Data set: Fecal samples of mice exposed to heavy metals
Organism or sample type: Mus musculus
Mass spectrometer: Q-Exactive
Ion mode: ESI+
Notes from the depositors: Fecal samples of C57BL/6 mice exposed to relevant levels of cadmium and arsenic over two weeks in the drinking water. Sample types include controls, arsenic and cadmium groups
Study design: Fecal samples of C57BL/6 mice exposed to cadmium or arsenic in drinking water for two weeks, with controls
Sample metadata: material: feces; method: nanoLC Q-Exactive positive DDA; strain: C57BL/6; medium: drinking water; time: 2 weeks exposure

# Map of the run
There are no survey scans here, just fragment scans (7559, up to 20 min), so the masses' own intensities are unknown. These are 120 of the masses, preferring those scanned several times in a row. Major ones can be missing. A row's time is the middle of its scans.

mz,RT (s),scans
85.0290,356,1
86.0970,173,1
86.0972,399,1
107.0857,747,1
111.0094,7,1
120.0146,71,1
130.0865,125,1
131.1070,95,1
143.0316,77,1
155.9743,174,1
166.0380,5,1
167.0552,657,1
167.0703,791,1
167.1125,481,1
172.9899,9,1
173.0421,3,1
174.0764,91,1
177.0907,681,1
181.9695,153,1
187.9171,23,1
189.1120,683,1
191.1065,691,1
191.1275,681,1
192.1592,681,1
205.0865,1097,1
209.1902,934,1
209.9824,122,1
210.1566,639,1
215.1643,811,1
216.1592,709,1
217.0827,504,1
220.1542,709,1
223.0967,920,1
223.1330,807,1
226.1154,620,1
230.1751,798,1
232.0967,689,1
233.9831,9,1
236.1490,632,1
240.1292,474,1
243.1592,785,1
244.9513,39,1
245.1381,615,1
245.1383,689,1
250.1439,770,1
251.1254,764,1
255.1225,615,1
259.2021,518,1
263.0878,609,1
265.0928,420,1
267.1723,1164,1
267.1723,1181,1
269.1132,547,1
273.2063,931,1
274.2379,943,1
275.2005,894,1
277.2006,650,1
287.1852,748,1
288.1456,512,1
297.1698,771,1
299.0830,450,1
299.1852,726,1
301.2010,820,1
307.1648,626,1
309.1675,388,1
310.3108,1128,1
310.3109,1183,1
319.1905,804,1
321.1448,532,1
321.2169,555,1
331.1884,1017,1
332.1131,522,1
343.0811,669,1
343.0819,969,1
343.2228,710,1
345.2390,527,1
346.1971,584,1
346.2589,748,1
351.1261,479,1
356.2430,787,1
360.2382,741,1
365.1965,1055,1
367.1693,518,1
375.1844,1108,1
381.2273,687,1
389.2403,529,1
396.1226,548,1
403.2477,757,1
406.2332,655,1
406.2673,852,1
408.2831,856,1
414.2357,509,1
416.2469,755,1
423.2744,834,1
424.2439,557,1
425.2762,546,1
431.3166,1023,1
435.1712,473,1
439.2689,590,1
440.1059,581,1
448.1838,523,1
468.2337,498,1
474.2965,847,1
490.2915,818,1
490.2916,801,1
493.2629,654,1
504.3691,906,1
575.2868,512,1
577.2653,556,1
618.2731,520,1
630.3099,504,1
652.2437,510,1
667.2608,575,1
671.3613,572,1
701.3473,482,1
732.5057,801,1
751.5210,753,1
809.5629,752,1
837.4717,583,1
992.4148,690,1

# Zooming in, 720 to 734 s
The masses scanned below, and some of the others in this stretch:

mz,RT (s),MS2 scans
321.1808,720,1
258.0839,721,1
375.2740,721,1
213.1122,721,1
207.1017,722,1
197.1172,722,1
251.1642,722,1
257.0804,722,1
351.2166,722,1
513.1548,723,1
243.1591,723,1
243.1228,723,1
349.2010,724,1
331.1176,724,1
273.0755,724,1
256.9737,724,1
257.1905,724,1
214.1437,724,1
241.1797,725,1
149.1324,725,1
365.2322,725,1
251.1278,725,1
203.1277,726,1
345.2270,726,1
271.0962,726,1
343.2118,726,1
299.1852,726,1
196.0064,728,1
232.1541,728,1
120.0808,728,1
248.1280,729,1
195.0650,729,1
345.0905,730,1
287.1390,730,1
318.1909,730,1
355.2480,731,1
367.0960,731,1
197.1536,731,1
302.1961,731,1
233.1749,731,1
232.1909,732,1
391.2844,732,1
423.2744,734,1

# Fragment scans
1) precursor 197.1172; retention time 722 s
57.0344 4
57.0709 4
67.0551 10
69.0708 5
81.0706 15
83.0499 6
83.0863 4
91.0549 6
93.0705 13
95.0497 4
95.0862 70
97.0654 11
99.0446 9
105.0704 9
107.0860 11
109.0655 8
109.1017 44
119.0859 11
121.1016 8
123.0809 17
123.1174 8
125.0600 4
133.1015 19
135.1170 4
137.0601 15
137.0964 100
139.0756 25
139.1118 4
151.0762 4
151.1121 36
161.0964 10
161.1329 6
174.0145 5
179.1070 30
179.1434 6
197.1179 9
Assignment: Composition C11H17O3+; not identified further.
Peaks:
m/z 57.0344 C3H5O+ (C8H12O2 lost)
m/z 57.0709 C4H9+ (C7H8O3 lost)
m/z 67.0551 C5H7+ (C6H10O3 lost)
m/z 69.0708 C5H9+ (C6H8O3 lost)
m/z 81.0706 C6H9+ (C5H8O3 lost)
m/z 83.0499 C5H7O+ (C6H10O2 lost)
m/z 83.0863 C6H11+ (C5H6O3 lost)
m/z 91.0549 C7H7+ (C4H10O3 lost)
m/z 93.0705 C7H9+ (C4H8O3 lost)
m/z 95.0497 C6H7O+ (C5H10O2 lost)
m/z 95.0862 C7H11+ (C4H6O3 lost)
m/z 97.0654 C6H9O+ (C5H8O2 lost)
m/z 99.0446 C5H7O2+ (C6H10O lost)
m/z 105.0704 C8H9+ (C3H8O3 lost)
m/z 107.0860 C8H11+ (C3H6O3 lost)
m/z 109.0655 C7H9O+ (C4H8O2 lost)
m/z 109.1017 C8H13+ (C3H4O3 lost)
m/z 119.0859 C9H11+ (C2H6O3 lost)
m/z 121.1016 C9H13+ (C2H4O3 lost)
m/z 123.0809 C8H11O+ (C3H6O2 lost)
m/z 123.1174 C9H15+ (C2H2O3 lost)
m/z 125.0600 C7H9O2+ (C4H8O lost)
m/z 133.1015 C10H13+ (CH2O2 + H2O lost)
m/z 135.1170 C10H15+ (CH2O3 lost)
m/z 137.0601 C8H9O2+ (C3H8O lost)
m/z 137.0964 C9H13O+ (C2H4O2 lost)
m/z 139.0756 C8H11O2+ (C3H6O lost)
m/z 139.1118 C9H15O+ (C2H2O2 lost)
m/z 151.0762 C9H11O2+ (C2H6O lost)
m/z 151.1121 C10H15O+ (CH2O2 lost)
m/z 161.0964 C11H13O+ (2 H2O lost)
m/z 179.1070 C11H15O2+ (H2O lost)
m/z 197.1179 C11H17O3+ precursor

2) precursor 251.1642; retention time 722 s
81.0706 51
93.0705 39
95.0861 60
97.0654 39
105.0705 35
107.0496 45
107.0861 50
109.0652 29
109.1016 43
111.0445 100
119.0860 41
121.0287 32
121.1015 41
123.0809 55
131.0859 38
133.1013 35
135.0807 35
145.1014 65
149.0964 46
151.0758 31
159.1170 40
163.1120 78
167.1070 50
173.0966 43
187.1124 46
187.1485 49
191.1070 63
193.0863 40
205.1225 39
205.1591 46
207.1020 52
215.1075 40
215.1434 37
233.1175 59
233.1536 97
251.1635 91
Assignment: Ion C15H23O3+, likely [M+H]+ of C15H22O3; structure open.
Peaks:
m/z 81.0706 C6H9+ (C9H14O3 lost)
m/z 93.0705 C7H9+ (C8H14O3 lost)
m/z 95.0861 C7H11+ (C8H12O3 lost)
m/z 97.0654 C6H9O+ (C9H14O2 lost)
m/z 105.0705 C8H9+ (C7H14O3 lost)
m/z 107.0496 C7H7O+ (C8H16O2 lost)
m/z 107.0861 C8H11+ (C7H12O3 lost)
m/z 109.0652 C7H9O+ (C8H14O2 lost)
m/z 109.1016 C8H13+ (C7H10O3 lost)
m/z 111.0445 C6H7O2+ (C9H16O lost)
m/z 119.0860 C9H11+ (C6H12O3 lost)
m/z 121.0287 C7H5O2+ (C8H18O lost)
m/z 121.1015 C9H13+ (C6H10O3 lost)
m/z 123.0809 C8H11O+ (C7H12O2 lost)
m/z 131.0859 C10H11+ (C5H12O3 lost)
m/z 133.1013 C10H13+ (C5H10O3 lost)
m/z 135.0807 C9H11O+ (C6H12O2 lost)
m/z 145.1014 C11H13+ (C4H10O3 lost)
m/z 149.0964 C10H13O+ (C5H10O2 lost)
m/z 151.0758 C9H11O2+ (C6H12O lost)
m/z 159.1170 C12H15+ (C3H8O3 lost)
m/z 163.1120 C11H15O+ (C4H8O2 lost)
m/z 167.1070 C10H15O2+ (C5H8O lost)
m/z 173.0966 C12H13O+
m/z 187.1124 C13H15O+
m/z 187.1485 C14H19+ (CH2O2 + H2O lost)
m/z 191.1070 C12H15O2+ (C3H8O lost)
m/z 193.0863 C11H13O3+ (C4H10 lost)
m/z 205.1225 C13H17O2+ (C2H6O lost)
m/z 205.1591 C14H21O+ (CH2O2 lost)
m/z 207.1020 C12H15O3+ (C3H8 lost)
m/z 215.1434 C15H19O+ (2 H2O lost)
m/z 233.1536 C15H21O2+ (H2O lost)
m/z 251.1635 C15H23O3+ precursor

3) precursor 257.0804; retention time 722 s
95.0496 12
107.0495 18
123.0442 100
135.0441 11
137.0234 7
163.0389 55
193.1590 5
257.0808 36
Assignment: Level 2: Dihydrodaidzein | C15H12O4 | [M+H]+ | O=C1c2ccc(O)cc2OCC1c1ccc(O)cc1. (Isoflavonoids).
Peaks:
m/z 95.0496 C6H7O+ (C9H6O3 lost)
m/z 107.0495 C7H7O+ (C8H6O3 lost)
m/z 123.0442 C7H7O2+ (C8H6O2 lost)
m/z 135.0441 C8H7O2+ (C7H6O2 lost)
m/z 137.0234 C7H5O3+ (C8H8O lost)
m/z 163.0389 C9H7O3+ (C6H6O lost)
m/z 257.0808 C15H13O4+ precursor

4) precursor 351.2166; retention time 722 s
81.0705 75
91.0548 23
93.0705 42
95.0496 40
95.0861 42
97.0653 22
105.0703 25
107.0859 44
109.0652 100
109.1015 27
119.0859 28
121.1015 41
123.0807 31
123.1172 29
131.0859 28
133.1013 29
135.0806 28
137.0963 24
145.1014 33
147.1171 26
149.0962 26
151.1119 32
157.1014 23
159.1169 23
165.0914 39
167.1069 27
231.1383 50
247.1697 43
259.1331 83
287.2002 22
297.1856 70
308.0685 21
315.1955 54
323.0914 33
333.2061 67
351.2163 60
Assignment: Formula only (level 4): ion C20H31O5+; adduct uncertain.
Peaks:
m/z 81.0705 C6H9+
m/z 91.0548 C7H7+
m/z 93.0705 C7H9+
m/z 95.0496 C6H7O+
m/z 95.0861 C7H11+
m/z 97.0653 C6H9O+
m/z 105.0703 C8H9+
m/z 107.0859 C8H11+
m/z 109.0652 C7H9O+
m/z 109.1015 C8H13+
m/z 119.0859 C9H11+
m/z 121.1015 C9H13+
m/z 123.0807 C8H11O+
m/z 123.1172 C9H15+
m/z 131.0859 C10H11+
m/z 133.1013 C10H13+
m/z 135.0806 C9H11O+
m/z 137.0963 C9H13O+
m/z 145.1014 C11H13+
m/z 147.1171 C11H15+
m/z 149.0962 C10H13O+
m/z 151.1119 C10H15O+
m/z 157.1014 C12H13+ (C8H18O5 lost)
m/z 159.1169 C12H15+ (C8H16O5 lost)
m/z 165.0914 C10H13O2+ (C10H18O3 lost)
m/z 167.1069 C10H15O2+ (C10H16O3 lost)
m/z 231.1383 C15H19O2+ (C5H12O3 lost)
m/z 247.1697 C16H23O2+ (C4H8O3 lost)
m/z 287.2002 C19H27O2+ (CH2O2 + H2O lost)
m/z 297.1856 C20H25O2+ (3 H2O lost)
m/z 315.1955 C20H27O3+ (2 H2O lost)
m/z 333.2061 C20H29O4+ (H2O lost)
m/z 351.2163 C20H31O5+ precursor

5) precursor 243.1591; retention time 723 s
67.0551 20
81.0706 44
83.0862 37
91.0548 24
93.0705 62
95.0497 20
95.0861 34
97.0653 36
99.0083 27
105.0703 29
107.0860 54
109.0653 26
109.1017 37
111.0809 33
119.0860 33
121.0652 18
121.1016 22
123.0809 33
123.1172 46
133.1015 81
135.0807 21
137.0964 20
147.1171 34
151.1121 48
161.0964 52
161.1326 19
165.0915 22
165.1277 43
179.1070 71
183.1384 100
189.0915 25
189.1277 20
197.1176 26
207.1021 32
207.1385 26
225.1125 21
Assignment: Ion formula probably C13H23O4+.
Peaks:
m/z 67.0551 C5H7+ (C8H16O4 lost)
m/z 81.0706 C6H9+ (C7H14O4 lost)
m/z 83.0862 C6H11+ (C7H12O4 lost)
m/z 91.0548 C7H7+
m/z 93.0705 C7H9+ (C6H14O4 lost)
m/z 95.0497 C6H7O+ (C7H16O3 lost)
m/z 95.0861 C7H11+ (C6H12O4 lost)
m/z 97.0653 C6H9O+ (C7H14O3 lost)
m/z 99.0083 C4H3O3+ (C9H20O lost)
m/z 105.0703 C8H9+
m/z 107.0860 C8H11+ (C5H12O4 lost)
m/z 109.0653 C7H9O+ (C6H14O3 lost)
m/z 109.1017 C8H13+ (C5H10O4 lost)
m/z 111.0809 C7H11O+ (C6H12O3 lost)
m/z 119.0860 C9H11+
m/z 121.0652 C8H9O+
m/z 121.1016 C9H13+ (C4H10O4 lost)
m/z 123.0809 C8H11O+ (C5H12O3 lost)
m/z 123.1172 C9H15+ (C4H8O4 lost)
m/z 133.1015 C10H13+
m/z 137.0964 C9H13O+ (C4H10O3 lost)
m/z 147.1171 C11H15+
m/z 151.1121 C10H15O+ (C3H8O3 lost)
m/z 161.0964 C11H13O+
m/z 161.1326 C12H17+
m/z 165.0915 C10H13O2+
m/z 165.1277 C11H17O+ (C2H6O3 lost)
m/z 179.1070 C11H15O2+
m/z 183.1384 C11H19O2+ (C2H4O2 lost)
m/z 189.1277 C13H17O+ (3 H2O lost)
m/z 197.1176 C11H17O3+ (C2H6O lost)
m/z 207.1385 C13H19O2+ (2 H2O lost)

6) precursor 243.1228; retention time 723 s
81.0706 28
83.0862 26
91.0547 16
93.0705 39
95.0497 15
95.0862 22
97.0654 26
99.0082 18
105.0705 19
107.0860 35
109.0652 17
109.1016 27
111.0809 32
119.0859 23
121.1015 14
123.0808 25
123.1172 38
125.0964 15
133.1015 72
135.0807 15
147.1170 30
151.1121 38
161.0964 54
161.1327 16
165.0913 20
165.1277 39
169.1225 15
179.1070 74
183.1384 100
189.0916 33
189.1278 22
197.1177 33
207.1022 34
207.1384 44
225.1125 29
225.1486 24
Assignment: Ion C12H19O5+, likely [M+H]+ of C12H18O5; structure open.
Peaks:
m/z 81.0706 C6H9+ (C6H10O5 lost)
m/z 83.0862 C6H11+ (C6H8O5 lost)
m/z 91.0547 C7H7+ (C5H12O5 lost)
m/z 93.0705 C7H9+ (C5H10O5 lost)
m/z 95.0497 C6H7O+ (C6H12O4 lost)
m/z 95.0862 C7H11+ (C5H8O5 lost)
m/z 97.0654 C6H9O+ (C6H10O4 lost)
m/z 99.0082 C4H3O3+ (C8H16O2 lost)
m/z 105.0705 C8H9+ (C4H10O5 lost)
m/z 107.0860 C8H11+ (C4H8O5 lost)
m/z 109.0652 C7H9O+ (C5H10O4 lost)
m/z 109.1016 C8H13+ (C4H6O5 lost)
m/z 111.0809 C7H11O+ (C5H8O4 lost)
m/z 119.0859 C9H11+ (C3H8O5 lost)
m/z 121.1015 C9H13+ (C3H6O5 lost)
m/z 123.0808 C8H11O+ (C4H8O4 lost)
m/z 123.1172 C9H15+ (C3H4O5 lost)
m/z 125.0964 C8H13O+ (C4H6O4 lost)
m/z 133.1015 C10H13+ (C2H6O5 lost)
m/z 135.0807 C9H11O+ (C3H8O4 lost)
m/z 147.1170 C11H15+ (CH4O5 lost)
m/z 151.1121 C10H15O+ (C2H4O4 lost)
m/z 161.0964 C11H13O+
m/z 165.0913 C10H13O2+ (C2H6O3 lost)
m/z 165.1277 C11H17O+ (CH2O4 lost)
m/z 169.1225 C10H17O2+ (C2H2O3 lost)
m/z 179.1070 C11H15O2+ (CH2O2 + H2O lost)
m/z 189.0916 C12H13O2+ (3 H2O lost)
m/z 197.1177 C11H17O3+ (CH2O2 lost)
m/z 207.1022 C12H15O3+ (2 H2O lost)
m/z 225.1125 C12H17O4+ (H2O lost)

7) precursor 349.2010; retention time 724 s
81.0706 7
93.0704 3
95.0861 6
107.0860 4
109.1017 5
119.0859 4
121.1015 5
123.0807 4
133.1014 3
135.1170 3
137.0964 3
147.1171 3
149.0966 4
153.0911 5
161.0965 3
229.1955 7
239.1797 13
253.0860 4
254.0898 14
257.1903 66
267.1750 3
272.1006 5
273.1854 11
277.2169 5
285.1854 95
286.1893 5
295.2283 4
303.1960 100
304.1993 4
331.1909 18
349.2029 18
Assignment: Ion C20H29O5+, likely [M+H]+ of C20H28O5; structure open.
Possible structures for C20H28O5 [M+H]+ (probability):
Gibberellin A53, C=C1CC23CC1(O)CCC2C1(C)CCCC(C)(C(=O)O)C1C3C(=O)O 4%
C=C1CC23CC1CCC2C1(CO)CCCC(C)(C(=O)O)C1C3C(=O)O 4%
C=C1CC2(C=O)CC1CCC2C1(C)CCCC(C)(C(=O)O)C1C(=O)O 3%
something else 89%
Peaks:
m/z 81.0706 C6H9+
m/z 95.0861 C7H11+
m/z 109.1017 C8H13+
m/z 121.1015 C9H13+
m/z 149.0966 C10H13O+
m/z 153.0911 C9H13O2+ (C11H16O3 lost)
m/z 229.1955 C17H25+ (C3H4O5 lost)
m/z 239.1797 C18H23+ (C2H6O5 lost)
m/z 257.1903 C18H25O+ (C2H4O4 lost)
m/z 273.1854 C18H25O2+ (C2H4O3 lost)
m/z 277.2169 C18H29O2+ (C2O3 lost)
m/z 285.1854 C19H25O2+ (CH2O2 + H2O lost)
m/z 303.1960 C19H27O3+ (CH2O2 lost)
m/z 331.1909 C20H27O4+ (H2O lost)
m/z 349.2029 C20H29O5+ precursor

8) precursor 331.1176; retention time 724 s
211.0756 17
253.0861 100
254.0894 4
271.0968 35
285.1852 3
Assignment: Ion C18H19O6+, likely [M+H]+ of C18H18O6; structure open.
Peaks:
m/z 211.0756 C14H11O2+ (C4H8O4 lost)
m/z 253.0861 C16H13O3+ (C2H6O3 lost)
m/z 271.0968 C16H15O4+ (C2H4O2 lost)

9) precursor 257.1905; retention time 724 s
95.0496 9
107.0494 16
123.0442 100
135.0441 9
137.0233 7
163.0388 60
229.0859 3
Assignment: Ion formula probably C18H25O+. Possibly formed in the source. Much of the strong signal is not assigned to this ion.

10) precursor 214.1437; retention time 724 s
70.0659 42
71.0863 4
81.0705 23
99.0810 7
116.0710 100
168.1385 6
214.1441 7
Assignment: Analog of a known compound (CCCCCCCCCCCC(=O)N1CCCC1C(=O)O); mass difference -84.0939, -C6H12. That gives C11H19NO3 ([M+H]+). Suggests C6H12 fewer (shorter chain). Treat the relationship as a lead only.
Peaks:
m/z 70.0659 C4H8N+ (C7H12O3 lost)
m/z 71.0863 C5H11+ (C6H9NO3 lost)
m/z 81.0705 C6H9+ (C5H11NO3 lost)
m/z 99.0810 C6H11O+ (C5H9NO2 lost)
m/z 116.0710 C5H10NO2+ (C6H10O lost)
m/z 168.1385 C10H18NO+ (CH2O2 lost)
m/z 214.1441 C11H20NO3+ precursor

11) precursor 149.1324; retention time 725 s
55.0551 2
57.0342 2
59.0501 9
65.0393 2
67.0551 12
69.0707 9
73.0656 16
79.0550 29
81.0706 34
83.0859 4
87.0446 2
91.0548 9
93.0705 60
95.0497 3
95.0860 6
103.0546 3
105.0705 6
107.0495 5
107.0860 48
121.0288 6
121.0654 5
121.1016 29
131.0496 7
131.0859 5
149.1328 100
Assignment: Composition C11H17+; not identified further.
Peaks:
m/z 65.0393 C5H5+ (C6H12 lost)
m/z 67.0551 C5H7+ (C6H10 lost)
m/z 69.0707 C5H9+ (C6H8 lost)
m/z 79.0550 C6H7+ (C5H10 lost)
m/z 81.0706 C6H9+ (C5H8 lost)
m/z 83.0859 C6H11+ (C5H6 lost)
m/z 91.0548 C7H7+ (C4H10 lost)
m/z 93.0705 C7H9+ (C4H8 lost)
m/z 95.0860 C7H11+ (C4H6 lost)
m/z 105.0705 C8H9+ (C3H8 lost)
m/z 107.0860 C8H11+ (C3H6 lost)
m/z 121.1016 C9H13+ (C2H4 lost)
m/z 149.1328 C11H17+ precursor

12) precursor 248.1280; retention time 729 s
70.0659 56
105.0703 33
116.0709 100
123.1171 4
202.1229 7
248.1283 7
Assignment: Level 2: C14H17NO3 | [M+H]+ | O=C(O)C1CCCN1C(=O)CCc1ccccc1.
Peaks:
m/z 70.0659 C4H8N+ pyrrolinium (proline/pyrrolidine immonium)
m/z 105.0703 C8H9+ (C6H9NO3 lost)
m/z 116.0709 C5H10NO2+ (C9H8O lost)
m/z 202.1229 C13H16NO+ (CH2O2 lost)
m/z 248.1283 C14H18NO3+ precursor

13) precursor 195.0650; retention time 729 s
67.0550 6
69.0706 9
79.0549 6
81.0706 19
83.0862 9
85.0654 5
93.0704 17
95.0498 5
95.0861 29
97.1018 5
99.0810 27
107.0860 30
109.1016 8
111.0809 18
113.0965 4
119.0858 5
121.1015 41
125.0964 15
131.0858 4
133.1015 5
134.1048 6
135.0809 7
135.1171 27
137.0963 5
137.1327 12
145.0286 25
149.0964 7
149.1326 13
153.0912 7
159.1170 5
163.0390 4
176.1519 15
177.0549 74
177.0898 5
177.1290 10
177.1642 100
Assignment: Ion C10H11O4+, likely [M+H]+ of C10H10O4; structure open.

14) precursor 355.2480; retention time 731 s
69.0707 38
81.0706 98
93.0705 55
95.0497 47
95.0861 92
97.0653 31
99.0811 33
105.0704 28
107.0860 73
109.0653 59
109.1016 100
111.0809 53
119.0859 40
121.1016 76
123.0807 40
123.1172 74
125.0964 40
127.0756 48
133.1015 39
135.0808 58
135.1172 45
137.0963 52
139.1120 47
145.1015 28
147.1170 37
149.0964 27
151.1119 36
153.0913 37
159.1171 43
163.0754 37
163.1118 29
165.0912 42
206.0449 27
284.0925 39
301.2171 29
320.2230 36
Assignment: Ion C20H35O5+, likely [M+H]+ of C20H34O5; structure open.
Peaks:
m/z 69.0707 C5H9+
m/z 81.0706 C6H9+
m/z 93.0705 C7H9+
m/z 95.0497 C6H7O+
m/z 95.0861 C7H11+
m/z 97.0653 C6H9O+
m/z 99.0811 C6H11O+
m/z 105.0704 C8H9+
m/z 107.0860 C8H11+
m/z 109.0653 C7H9O+
m/z 109.1016 C8H13+
m/z 111.0809 C7H11O+
m/z 119.0859 C9H11+
m/z 121.1016 C9H13+
m/z 123.0807 C8H11O+
m/z 123.1172 C9H15+
m/z 125.0964 C8H13O+
m/z 127.0756 C7H11O2+
m/z 133.1015 C10H13+
m/z 135.0808 C9H11O+
m/z 135.1172 C10H15+
m/z 137.0963 C9H13O+
m/z 139.1120 C9H15O+
m/z 145.1015 C11H13+
m/z 147.1170 C11H15+
m/z 149.0964 C10H13O+
m/z 151.1119 C10H15O+
m/z 153.0913 C9H13O2+
m/z 159.1171 C12H15+
m/z 163.0754 C10H11O2+
m/z 163.1118 C11H15O+ (C9H20O4 lost)
m/z 165.0912 C10H13O2+ (C10H22O3 lost)
m/z 301.2171 C20H29O2+ (3 H2O lost)

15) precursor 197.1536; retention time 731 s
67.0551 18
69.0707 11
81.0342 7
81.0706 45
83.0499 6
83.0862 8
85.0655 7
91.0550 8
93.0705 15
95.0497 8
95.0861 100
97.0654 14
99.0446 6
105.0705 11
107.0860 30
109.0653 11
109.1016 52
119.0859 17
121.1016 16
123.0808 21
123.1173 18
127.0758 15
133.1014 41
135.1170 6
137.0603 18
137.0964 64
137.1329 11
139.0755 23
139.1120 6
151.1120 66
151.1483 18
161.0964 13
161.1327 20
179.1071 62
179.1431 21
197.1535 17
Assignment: Composition C12H21O2+; not identified further.
Peaks:
m/z 67.0551 C5H7+ (C7H14O2 lost)
m/z 69.0707 C5H9+ (C7H12O2 lost)
m/z 81.0342 C5H5O+ (C7H16O lost)
m/z 81.0706 C6H9+ (C6H12O2 lost)
m/z 83.0499 C5H7O+ (C7H14O lost)
m/z 83.0862 C6H11+ (C6H10O2 lost)
m/z 85.0655 C5H9O+ (C7H12O lost)
m/z 91.0550 C7H7+
m/z 93.0705 C7H9+ (C5H12O2 lost)
m/z 95.0497 C6H7O+ (C6H14O lost)
m/z 95.0861 C7H11+ (C5H10O2 lost)
m/z 97.0654 C6H9O+ (C6H12O lost)
m/z 99.0446 C5H7O2+ (C7H14 lost)
m/z 105.0705 C8H9+
m/z 107.0860 C8H11+ (C4H10O2 lost)
m/z 109.0653 C7H9O+ (C5H12O lost)
m/z 109.1016 C8H13+ (C4H8O2 lost)
m/z 119.0859 C9H11+
m/z 121.1016 C9H13+ (C3H8O2 lost)
m/z 123.0808 C8H11O+ (C4H10O lost)
m/z 123.1173 C9H15+ (C3H6O2 lost)
m/z 127.0758 C7H11O2+ (C5H10 lost)
m/z 133.1014 C10H13+
m/z 135.1170 C10H15+ (C2H6O2 lost)
m/z 137.0964 C9H13O+ (C3H8O lost)
m/z 137.1329 C10H17+ (C2H4O2 lost)
m/z 139.0755 C8H11O2+ (C4H10 lost)
m/z 139.1120 C9H15O+ (C3H6O lost)
m/z 151.1120 C10H15O+ (C2H6O lost)
m/z 151.1483 C11H19+ (CH2O2 lost)
m/z 161.1327 C12H17+ (2 H2O lost)
m/z 179.1431 C12H19O+ (H2O lost)
m/z 197.1535 C12H21O2+ precursor

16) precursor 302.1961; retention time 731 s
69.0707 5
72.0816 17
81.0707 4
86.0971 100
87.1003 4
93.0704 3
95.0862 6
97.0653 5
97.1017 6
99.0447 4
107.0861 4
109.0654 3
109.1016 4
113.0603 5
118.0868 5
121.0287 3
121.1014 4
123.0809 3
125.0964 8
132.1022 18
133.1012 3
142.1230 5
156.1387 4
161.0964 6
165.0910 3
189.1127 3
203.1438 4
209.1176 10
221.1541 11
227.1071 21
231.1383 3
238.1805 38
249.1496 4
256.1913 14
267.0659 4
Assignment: Ion C15H28NO5+, likely [M+H]+ of C15H27NO5; structure open. Class: Carboxylic acids and derivatives.
Possible structures for C15H27NO5 [M+H]+ (probability):
9-[[(1S)-1-carboxy-3-methylbutyl]amino]-9-oxononanoic acid, CC(C)CC(NC(=O)CCCCCCCC(=O)O)C(=O)O (in silico) 12%
CCC(C)C(NC(=O)CCCCCCCC(=O)O)C(=O)O (in silico) 3%
something else 85%
Peaks:
m/z 69.0707 C5H9+
m/z 72.0816 C4H10N+
m/z 86.0971 C5H12N+
m/z 95.0862 C7H11+
m/z 97.0653 C6H9O+
m/z 97.1017 C7H13+
m/z 99.0447 C5H7O2+
m/z 107.0861 C8H11+ (C7H17NO5 lost)
m/z 113.0603 C6H9O2+ (C9H19NO3 lost)
m/z 118.0868 C5H12NO2+ (C10H16O3 lost)
m/z 125.0964 C8H13O+ (C7H15NO4 lost)
m/z 132.1022 C6H14NO2+ (C9H14O3 lost)
m/z 142.1230 C8H16NO+ (C7H12O4 lost)
m/z 161.0964 C11H13O+
m/z 203.1438 C14H19O+
m/z 209.1176 C12H17O3+
m/z 221.1541 C14H21O2+
m/z 238.1805 C14H24NO2+ (CH2O2 + H2O lost)
m/z 249.1496 C15H21O3+ (2 H2O + NH3 lost)
m/z 256.1913 C14H26NO3+ (CH2O2 lost)

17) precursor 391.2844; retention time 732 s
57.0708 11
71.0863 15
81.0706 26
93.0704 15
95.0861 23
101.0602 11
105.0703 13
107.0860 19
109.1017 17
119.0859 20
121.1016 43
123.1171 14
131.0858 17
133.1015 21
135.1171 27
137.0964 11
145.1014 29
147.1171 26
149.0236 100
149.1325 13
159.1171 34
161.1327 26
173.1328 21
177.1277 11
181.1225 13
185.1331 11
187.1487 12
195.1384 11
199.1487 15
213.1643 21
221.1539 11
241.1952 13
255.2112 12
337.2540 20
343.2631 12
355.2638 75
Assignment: Composition C24H39O4+; not identified further. Class: Steroids and steroid derivatives.
Peaks:
m/z 57.0708 C4H9+
m/z 71.0863 C5H11+
m/z 81.0706 C6H9+
m/z 93.0704 C7H9+
m/z 95.0861 C7H11+
m/z 101.0602 C5H9O2+
m/z 105.0703 C8H9+
m/z 107.0860 C8H11+
m/z 109.1017 C8H13+
m/z 119.0859 C9H11+
m/z 121.1016 C9H13+
m/z 123.1171 C9H15+
m/z 131.0858 C10H11+
m/z 133.1015 C10H13+
m/z 135.1171 C10H15+
m/z 137.0964 C9H13O+
m/z 145.1014 C11H13+
m/z 147.1171 C11H15+
m/z 149.0236 C8H5O3+
m/z 149.1325 C11H17+
m/z 159.1171 C12H15+
m/z 161.1327 C12H17+
m/z 173.1328 C13H17+
m/z 177.1277 C12H17O+
m/z 181.1225 C11H17O2+
m/z 185.1331 C14H17+
m/z 187.1487 C14H19+
m/z 195.1384 C12H19O2+ (C12H20O2 lost)
m/z 199.1487 C15H19+ (C9H20O4 lost)
m/z 213.1643 C16H21+ (C8H18O4 lost)
m/z 221.1539 C14H21O2+ (C10H18O2 lost)
m/z 241.1952 C18H25+ (C6H14O4 lost)
m/z 255.2112 C19H27+ (C5H12O4 lost)
m/z 337.2540 C24H33O+ (3 H2O lost)
m/z 343.2631 C23H35O2+ (CH4O2 lost)
m/z 355.2638 C24H35O2+ (2 H2O lost)

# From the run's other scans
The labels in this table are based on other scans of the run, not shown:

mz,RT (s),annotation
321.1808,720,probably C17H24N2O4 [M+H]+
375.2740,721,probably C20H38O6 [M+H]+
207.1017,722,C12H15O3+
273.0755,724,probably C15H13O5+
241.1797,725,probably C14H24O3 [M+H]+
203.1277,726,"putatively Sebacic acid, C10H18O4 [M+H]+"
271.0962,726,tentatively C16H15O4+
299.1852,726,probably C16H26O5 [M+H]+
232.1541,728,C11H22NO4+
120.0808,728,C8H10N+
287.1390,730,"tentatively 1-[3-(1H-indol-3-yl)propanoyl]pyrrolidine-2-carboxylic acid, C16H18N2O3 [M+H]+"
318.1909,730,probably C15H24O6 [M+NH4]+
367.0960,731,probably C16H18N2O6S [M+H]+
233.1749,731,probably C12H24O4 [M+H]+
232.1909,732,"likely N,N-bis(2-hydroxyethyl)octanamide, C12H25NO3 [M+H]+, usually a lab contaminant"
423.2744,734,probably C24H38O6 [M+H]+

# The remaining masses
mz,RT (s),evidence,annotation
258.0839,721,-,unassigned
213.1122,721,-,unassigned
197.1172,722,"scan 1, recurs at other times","C11H17O3+ (perhaps background, or a peak's tail)"
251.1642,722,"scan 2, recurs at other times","probably C15H22O3 [M+H]+ (perhaps background, or a peak's tail)"
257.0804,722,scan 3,"putatively Dihydrodaidzein, C15H12O4 [M+H]+"
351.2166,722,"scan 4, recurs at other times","C20H31O5+ (perhaps background, or a peak's tail)"
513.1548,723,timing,probably [2M+H]+ of the molecule that gives 257.0804 (putatively Dihydrodaidzein)
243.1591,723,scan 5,tentatively C13H23O4+
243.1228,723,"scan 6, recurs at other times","probably C12H18O5 [M+H]+ (perhaps background, or a peak's tail)"
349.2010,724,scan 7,probably C20H28O5 [M+H]+
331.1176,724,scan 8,probably C18H18O6 [M+H]+
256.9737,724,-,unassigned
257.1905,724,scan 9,tentatively C18H25O+ (the spectrum may be mixed)
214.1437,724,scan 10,probably C11H19NO3 [M+H]+
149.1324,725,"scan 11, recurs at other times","C11H17+ (perhaps background, or a peak's tail)"
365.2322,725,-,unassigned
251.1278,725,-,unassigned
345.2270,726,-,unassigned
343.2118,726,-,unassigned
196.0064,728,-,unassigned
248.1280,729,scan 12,"putatively O=C(O)C1CCCN1C(=O)CCc1ccccc1, C14H17NO3 [M+H]+"
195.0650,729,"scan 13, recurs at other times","probably C10H10O4 [M+H]+ (perhaps background, or a peak's tail)"
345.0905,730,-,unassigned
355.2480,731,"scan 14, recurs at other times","probably C20H34O5 [M+H]+ (perhaps background, or a peak's tail)"
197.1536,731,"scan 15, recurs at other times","C12H21O2+ (perhaps background, or a peak's tail)"
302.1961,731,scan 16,probably C15H27NO5 [M+H]+
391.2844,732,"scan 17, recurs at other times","C24H39O4+ (perhaps background, or a peak's tail)"

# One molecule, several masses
- At 722 s, 2 masses probably come from one molecule, putatively Dihydrodaidzein (C15H12O4): 257.0804 [M+H]+ and 513.1548 [2M+H]+.